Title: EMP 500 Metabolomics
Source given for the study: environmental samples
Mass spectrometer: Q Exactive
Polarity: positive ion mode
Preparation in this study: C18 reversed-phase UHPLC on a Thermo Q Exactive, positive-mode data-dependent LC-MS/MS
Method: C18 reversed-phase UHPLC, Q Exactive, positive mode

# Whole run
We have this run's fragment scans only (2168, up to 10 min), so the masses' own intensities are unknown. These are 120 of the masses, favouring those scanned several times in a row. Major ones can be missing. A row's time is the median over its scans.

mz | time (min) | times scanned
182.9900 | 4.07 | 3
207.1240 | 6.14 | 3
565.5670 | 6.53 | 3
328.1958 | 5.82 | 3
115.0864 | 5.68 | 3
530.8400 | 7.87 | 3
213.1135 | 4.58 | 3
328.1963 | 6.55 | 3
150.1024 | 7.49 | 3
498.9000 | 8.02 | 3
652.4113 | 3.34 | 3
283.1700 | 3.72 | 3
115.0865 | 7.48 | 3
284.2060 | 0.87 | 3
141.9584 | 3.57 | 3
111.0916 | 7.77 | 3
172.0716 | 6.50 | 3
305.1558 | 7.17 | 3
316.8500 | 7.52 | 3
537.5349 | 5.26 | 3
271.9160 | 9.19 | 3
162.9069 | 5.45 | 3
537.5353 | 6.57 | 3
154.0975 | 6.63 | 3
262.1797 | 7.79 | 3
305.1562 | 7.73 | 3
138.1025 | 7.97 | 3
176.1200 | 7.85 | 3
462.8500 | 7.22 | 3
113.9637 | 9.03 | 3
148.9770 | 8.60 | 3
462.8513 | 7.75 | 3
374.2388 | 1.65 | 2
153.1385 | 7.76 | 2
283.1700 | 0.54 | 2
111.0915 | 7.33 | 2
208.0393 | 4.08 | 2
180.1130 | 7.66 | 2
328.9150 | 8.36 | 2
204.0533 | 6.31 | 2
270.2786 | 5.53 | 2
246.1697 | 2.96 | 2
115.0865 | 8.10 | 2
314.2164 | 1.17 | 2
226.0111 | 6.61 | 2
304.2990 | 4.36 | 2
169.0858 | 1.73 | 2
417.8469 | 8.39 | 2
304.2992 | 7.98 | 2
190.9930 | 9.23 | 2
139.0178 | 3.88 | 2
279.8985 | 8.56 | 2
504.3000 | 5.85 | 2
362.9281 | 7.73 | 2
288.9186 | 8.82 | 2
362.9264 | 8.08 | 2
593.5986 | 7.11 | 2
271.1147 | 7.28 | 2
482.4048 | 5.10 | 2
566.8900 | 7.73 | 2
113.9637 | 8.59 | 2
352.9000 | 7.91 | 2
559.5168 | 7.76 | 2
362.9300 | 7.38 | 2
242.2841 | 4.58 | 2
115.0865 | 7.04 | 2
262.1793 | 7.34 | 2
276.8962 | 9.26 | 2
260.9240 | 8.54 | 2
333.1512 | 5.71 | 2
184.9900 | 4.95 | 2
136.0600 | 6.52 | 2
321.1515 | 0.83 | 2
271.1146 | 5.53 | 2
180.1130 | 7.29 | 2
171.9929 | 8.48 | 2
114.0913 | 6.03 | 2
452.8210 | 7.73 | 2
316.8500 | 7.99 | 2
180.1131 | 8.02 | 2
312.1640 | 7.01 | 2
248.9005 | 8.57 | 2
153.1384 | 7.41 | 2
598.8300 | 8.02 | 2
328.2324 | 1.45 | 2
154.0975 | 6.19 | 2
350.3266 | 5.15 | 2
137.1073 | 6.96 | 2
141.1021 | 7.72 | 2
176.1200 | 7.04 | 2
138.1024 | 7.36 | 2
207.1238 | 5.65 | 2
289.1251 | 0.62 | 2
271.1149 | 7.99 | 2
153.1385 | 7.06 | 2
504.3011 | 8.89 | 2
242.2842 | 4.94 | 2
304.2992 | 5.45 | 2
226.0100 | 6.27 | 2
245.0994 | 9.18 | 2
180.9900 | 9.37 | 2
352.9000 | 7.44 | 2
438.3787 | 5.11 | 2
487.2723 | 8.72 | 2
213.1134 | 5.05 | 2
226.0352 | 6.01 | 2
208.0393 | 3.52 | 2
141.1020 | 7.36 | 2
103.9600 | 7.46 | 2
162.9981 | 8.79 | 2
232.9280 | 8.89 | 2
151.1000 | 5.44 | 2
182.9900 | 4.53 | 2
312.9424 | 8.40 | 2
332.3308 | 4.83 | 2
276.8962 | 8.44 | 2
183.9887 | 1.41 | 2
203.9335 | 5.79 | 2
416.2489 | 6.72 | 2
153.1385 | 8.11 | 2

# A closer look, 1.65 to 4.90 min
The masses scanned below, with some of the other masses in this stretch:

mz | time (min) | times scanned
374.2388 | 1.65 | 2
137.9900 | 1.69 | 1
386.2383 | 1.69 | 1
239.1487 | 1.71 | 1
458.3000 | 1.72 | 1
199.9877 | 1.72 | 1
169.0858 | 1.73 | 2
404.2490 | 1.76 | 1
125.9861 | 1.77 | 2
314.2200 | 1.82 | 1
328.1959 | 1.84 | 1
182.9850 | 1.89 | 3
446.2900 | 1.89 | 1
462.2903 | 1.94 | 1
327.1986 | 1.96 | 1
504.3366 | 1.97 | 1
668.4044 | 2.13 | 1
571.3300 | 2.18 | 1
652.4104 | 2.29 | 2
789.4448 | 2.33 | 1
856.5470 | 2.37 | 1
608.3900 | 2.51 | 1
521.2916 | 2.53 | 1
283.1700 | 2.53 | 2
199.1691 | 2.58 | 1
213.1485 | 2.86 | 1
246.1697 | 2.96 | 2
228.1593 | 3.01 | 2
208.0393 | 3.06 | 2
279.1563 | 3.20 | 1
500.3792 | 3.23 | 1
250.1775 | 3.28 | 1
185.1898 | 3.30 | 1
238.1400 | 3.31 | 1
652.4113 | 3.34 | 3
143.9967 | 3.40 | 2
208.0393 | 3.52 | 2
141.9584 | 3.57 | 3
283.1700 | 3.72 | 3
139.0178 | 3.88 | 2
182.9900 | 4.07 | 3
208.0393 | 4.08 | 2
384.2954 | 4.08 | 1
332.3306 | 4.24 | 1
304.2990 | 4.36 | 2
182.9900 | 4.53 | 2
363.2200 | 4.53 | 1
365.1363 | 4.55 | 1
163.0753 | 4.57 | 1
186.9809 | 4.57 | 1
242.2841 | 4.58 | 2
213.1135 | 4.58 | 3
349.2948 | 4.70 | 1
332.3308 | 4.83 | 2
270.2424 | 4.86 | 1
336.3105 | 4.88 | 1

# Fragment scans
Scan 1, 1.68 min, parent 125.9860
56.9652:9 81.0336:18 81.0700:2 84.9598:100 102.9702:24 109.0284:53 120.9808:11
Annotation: Likely inorganic or metal-containing ion. (p = 0.80)

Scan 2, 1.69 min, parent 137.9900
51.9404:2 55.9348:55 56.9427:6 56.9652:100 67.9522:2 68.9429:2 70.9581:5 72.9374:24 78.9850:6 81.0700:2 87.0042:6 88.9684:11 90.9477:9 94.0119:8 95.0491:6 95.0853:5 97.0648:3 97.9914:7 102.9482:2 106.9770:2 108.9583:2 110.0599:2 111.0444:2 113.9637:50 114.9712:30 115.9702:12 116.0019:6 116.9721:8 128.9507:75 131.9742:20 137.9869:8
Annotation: Likely inorganic or metal-containing ion. (p = 0.80)

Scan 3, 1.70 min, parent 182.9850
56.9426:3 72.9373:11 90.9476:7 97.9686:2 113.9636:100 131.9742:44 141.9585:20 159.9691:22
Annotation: Likely inorganic or metal-containing ion. (p = 0.80)

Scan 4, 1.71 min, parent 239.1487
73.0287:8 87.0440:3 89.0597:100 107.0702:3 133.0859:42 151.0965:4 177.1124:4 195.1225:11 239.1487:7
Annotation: Likely pentaethylene glycol, OCCOCCOCCOCCOCCO (C10H22O6, [M+H]+). (p = 0.88). Likely class: Organooxygen compounds.
Ranked candidates for C10H22O6 [M+H]+: pentaethylene glycol, OCCOCCOCCOCCOCCO (88%); none of these (12%)
Assigned peaks: 73.0287 C3H5O2+; 89.0597 C4H9O2+; 195.1225 C8H19O5+ (loss of C2H4O); 239.1487 precursor

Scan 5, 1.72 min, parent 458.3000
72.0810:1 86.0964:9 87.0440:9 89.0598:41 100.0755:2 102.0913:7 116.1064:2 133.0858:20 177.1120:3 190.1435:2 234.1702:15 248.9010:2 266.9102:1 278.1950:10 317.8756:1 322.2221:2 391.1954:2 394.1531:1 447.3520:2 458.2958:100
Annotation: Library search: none. No confident formula. By mass alone: 89.0598 C4H9O2+, 87.0440 C4H7O2+, 86.0964 C5H12N+. Often a marker: 89.0598 (polyethylene glycol unit), 86.0964 (leucine or isoleucine immonium); isomers are possible.

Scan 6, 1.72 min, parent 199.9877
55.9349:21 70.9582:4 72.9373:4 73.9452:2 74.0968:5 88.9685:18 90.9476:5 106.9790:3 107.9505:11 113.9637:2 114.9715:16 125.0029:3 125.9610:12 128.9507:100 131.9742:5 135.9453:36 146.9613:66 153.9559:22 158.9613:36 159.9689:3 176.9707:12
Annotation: Likely inorganic or metal-containing ion. (p = 0.80)

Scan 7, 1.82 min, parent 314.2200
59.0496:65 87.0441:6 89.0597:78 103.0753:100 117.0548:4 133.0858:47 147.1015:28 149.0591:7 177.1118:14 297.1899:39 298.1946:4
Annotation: Ion formula probably C13H32NO7+. (p = 0.73).
Ranked candidates for C13H28O7 [M+NH4]+: hexaethylene glycol monomethyl ether, COCCOCCOCCOCCOCCOCCO (20%); none of these (80%)
Assigned peaks: 59.0496 C3H7O+; 87.0441 C4H7O2+; 89.0597 C4H9O2+; 103.0753 C5H11O2+; 117.0548 C5H9O3+; 147.1015 C7H15O3+; 149.0591 C9H9O2+; 297.1899 C13H29O7+ (loss of NH3)

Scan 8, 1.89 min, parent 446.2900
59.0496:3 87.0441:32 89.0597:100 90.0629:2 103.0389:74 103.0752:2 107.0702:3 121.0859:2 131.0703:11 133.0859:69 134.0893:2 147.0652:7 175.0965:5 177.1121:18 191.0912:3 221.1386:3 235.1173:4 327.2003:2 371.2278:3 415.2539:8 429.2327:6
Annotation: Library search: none. No confident formula. By mass alone: 103.0389 C4H7O3+, 89.0597 C4H9O2+, 87.0441 C4H7O2+. Often a marker: 89.0597 (polyethylene glycol unit); isomers are possible.

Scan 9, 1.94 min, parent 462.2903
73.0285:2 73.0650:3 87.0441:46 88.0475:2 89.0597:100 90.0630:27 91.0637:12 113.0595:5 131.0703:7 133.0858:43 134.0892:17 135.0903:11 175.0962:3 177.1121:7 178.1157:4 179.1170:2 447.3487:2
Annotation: Ion C19H44NO11+, likely [M+NH4]+ of C19H40O11; structure open. (p = 0.92).
Ranked candidates for C19H40O11 [M+NH4]+: COC(O)COCCOCCOCCOCCOCCOCCOCCOCCO (41%); OCCOCCOCCOCCOCCOCCOCCOCCOCCOCO (14%); none of these (45%)
Assigned peaks: 87.0441 C4H7O2+; 89.0597 C4H9O2+; 113.0595 C6H9O2+; 131.0703 C6H11O3+; 177.1121 C8H17O4+

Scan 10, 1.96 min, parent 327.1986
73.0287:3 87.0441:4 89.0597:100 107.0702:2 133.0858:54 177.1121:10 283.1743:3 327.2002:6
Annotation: Likely heptaethylene glycol, OCCOCCOCCOCCOCCOCCOCCO (C14H30O8, [M+H]+). (p = 0.74). Likely class: Organooxygen compounds.
Ranked candidates for C14H30O8 [M+H]+: heptaethylene glycol, OCCOCCOCCOCCOCCOCCOCCO (74%); none of these (26%)
Assigned peaks: 87.0441 C4H7O2+; 89.0597 C4H9O2+; 177.1121 C8H17O4+; 327.2002 precursor

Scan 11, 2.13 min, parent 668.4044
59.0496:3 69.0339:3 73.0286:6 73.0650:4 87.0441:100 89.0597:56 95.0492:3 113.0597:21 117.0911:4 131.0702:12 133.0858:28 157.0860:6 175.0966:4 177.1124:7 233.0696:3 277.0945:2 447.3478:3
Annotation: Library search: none. No confident formula. By mass alone: 89.0597 C4H9O2+, 87.0441 C4H7O2+, 73.0286 C3H5O2+. Often a marker: 89.0597 (polyethylene glycol unit); isomers are possible.

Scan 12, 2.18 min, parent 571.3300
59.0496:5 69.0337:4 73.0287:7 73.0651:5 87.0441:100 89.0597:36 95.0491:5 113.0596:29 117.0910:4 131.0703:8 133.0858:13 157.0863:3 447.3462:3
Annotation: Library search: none. Ranked ion formulas (unconfirmed): C30H51O8S+ 0.52; C26H51O13+ 0.26. Under C30H51O8S+: fragments: 131.0703 C6H11O3+, 117.0910 C6H13O2+, 113.0596 C6H9O2+, 95.0491 C6H7O+, 87.0441 C4H7O2+, 73.0651 C4H9O+, 73.0287 C3H5O2+, 69.0337 C4H5O+, 59.0496 C3H7O+.

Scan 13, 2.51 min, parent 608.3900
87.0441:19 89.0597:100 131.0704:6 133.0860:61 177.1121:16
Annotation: Ion formula probably C32H54N3O8+. Another ion of the same compound would help confirm this. (p = 0.75).
Assigned peaks: 87.0441 C4H7O2+; 131.0704 C6H11O3+

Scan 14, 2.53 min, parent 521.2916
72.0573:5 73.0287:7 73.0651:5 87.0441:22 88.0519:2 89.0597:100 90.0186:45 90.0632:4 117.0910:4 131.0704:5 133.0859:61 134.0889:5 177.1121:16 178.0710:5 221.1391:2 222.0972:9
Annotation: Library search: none. No confident formula. By mass alone: 131.0704 C6H11O3+, 89.0597 C4H9O2+, 87.0441 C4H7O2+, 73.0651 C4H9O+, 73.0287 C3H5O2+. Often a marker: 89.0597 (polyethylene glycol unit); isomers are possible.

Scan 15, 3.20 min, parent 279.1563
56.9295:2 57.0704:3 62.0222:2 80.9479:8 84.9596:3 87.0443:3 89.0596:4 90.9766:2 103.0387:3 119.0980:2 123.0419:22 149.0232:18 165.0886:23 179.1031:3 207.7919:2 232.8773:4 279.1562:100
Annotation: Ion C14H24NaO4+, likely [M+Na]+ of C14H24O4; structure open. (p = 0.91).
Assigned peaks: 57.0704 C4H9+; 87.0443 C4H7O2+; 103.0387 C4H7O3+; 123.0419 C5H8NaO2+; 165.0886 C8H14NaO2+; 279.1562 precursor

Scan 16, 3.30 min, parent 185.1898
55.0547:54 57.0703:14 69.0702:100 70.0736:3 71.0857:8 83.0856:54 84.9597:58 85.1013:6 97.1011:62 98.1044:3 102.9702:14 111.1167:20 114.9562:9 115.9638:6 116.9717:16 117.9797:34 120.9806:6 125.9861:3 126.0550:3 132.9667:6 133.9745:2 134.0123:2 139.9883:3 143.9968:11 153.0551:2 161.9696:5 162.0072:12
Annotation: The ion is C12H25O+. (p = 1.00).
Assigned peaks: 55.0547 C4H7+; 57.0703 C4H9+; 69.0702 C5H9+; 71.0857 C5H11+; 83.0856 C6H11+; 85.1013 C6H13+; 97.1011 C7H13+ (loss of C5H12O); 111.1167 C8H15+ (loss of C4H10O)

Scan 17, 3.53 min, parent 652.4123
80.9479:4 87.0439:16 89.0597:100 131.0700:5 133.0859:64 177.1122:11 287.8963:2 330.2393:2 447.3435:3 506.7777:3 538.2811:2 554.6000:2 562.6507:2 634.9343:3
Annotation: Likely HO-PEG14-OH, OCCOCCOCCOCCOCCOCCOCCOCCOCCOCCOCCOCCOCCOCCO (C28H58O15, [M+NH4]+). (p = 0.85). Likely class: Organooxygen compounds.
Ranked candidates for C28H58O15 [M+NH4]+: HO-PEG14-OH, OCCOCCOCCOCCOCCOCCOCCOCCOCCOCCOCCOCCOCCOCCO (85%); none of these (15%)
Assigned peaks: 87.0439 C4H7O2+; 89.0597 C4H9O2+; 131.0700 C6H11O3+; 177.1122 C8H17O4+

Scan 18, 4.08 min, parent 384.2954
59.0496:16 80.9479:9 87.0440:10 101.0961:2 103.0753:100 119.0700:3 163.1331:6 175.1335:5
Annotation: Ion C18H42NO7+, likely [M+NH4]+ of C18H38O7; structure open. (p = 0.94). Likely class: Organooxygen compounds.
Ranked candidates for C18H38O7 [M+NH4]+: CCCCOCCOCCOCOCOCCOCCOCCCC (in silico) (21%); none of these (79%)
Assigned peaks: 59.0496 C3H7O+; 87.0440 C4H7O2+; 103.0753 C5H11O2+; 163.1331 C8H19O3+; 175.1335 C9H19O3+

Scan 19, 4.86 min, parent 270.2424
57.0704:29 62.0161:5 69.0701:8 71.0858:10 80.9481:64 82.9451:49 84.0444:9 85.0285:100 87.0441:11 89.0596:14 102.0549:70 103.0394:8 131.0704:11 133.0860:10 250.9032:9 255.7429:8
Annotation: The ion is C16H32NO2+. (p = 0.97).
Assigned peaks: 57.0704 C4H9+; 69.0701 C5H9+; 71.0858 C5H11+; 84.0444 C4H6NO+; 85.0285 C4H5O2+; 87.0441 C4H7O2+; 102.0549 C4H8NO2+

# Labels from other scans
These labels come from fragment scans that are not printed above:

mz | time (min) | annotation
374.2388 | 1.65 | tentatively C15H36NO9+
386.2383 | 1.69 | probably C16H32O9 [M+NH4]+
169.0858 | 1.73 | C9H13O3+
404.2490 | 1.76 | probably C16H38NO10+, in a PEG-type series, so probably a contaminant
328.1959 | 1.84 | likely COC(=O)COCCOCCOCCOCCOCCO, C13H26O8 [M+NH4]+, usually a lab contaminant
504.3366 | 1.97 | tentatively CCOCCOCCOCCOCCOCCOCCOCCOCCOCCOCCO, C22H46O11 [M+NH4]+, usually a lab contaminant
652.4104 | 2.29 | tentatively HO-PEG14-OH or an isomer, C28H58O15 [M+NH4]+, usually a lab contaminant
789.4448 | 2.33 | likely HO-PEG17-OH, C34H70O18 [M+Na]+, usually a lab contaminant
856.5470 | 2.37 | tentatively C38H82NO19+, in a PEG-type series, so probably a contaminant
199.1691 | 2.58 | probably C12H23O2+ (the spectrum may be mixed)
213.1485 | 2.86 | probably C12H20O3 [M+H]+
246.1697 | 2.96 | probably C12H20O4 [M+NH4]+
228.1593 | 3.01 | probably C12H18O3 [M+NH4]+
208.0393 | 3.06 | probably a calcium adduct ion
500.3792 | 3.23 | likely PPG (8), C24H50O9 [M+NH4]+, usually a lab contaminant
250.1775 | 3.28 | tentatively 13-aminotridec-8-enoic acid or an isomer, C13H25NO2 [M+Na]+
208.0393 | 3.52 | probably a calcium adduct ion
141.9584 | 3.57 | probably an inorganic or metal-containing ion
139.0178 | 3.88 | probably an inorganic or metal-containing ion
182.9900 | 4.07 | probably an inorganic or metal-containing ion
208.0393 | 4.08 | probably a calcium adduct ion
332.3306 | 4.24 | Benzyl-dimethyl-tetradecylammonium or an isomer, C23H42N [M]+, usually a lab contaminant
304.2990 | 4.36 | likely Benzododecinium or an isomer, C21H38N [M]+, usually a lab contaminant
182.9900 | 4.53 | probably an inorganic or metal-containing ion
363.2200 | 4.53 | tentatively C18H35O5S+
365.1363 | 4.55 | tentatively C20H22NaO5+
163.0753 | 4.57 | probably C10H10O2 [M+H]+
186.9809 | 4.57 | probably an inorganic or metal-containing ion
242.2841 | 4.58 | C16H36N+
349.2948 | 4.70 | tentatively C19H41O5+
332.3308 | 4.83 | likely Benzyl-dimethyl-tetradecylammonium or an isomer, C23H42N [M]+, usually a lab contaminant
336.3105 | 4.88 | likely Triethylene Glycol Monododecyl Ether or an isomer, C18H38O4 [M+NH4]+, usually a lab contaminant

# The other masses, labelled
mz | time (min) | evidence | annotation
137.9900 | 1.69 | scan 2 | probably an inorganic or metal-containing ion
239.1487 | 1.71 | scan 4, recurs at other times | likely pentaethylene glycol, C10H22O6 [M+H]+, usually a lab contaminant (perhaps background, or a peak's tail)
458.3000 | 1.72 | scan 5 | no label
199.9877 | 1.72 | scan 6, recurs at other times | probably an inorganic or metal-containing ion (perhaps background, or a peak's tail)
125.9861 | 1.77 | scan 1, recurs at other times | probably an inorganic or metal-containing ion (perhaps background, or a peak's tail)
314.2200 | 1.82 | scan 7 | tentatively C13H32NO7+
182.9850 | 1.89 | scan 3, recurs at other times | probably an inorganic or metal-containing ion (perhaps background, or a peak's tail)
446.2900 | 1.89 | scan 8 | no label
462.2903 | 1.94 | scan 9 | probably C19H40O11 [M+NH4]+
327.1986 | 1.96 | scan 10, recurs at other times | likely heptaethylene glycol, C14H30O8 [M+H]+, usually a lab contaminant (perhaps background, or a peak's tail)
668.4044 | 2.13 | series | likely a PEG-type polymer or detergent, one of a series with steps of C2H4O
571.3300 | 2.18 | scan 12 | no label
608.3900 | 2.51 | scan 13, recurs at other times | tentatively C32H54N3O8+ (perhaps background, or a peak's tail)
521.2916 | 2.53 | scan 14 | no label
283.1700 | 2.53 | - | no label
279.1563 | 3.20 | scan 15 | probably C14H24O4 [M+Na]+
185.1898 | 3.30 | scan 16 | C12H25O+
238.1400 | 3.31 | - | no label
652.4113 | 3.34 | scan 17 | likely HO-PEG14-OH, C28H58O15 [M+NH4]+, usually a lab contaminant
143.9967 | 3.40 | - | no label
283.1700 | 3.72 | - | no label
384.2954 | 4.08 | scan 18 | probably C18H38O7 [M+NH4]+
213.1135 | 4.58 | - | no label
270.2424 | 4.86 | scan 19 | C16H32NO2+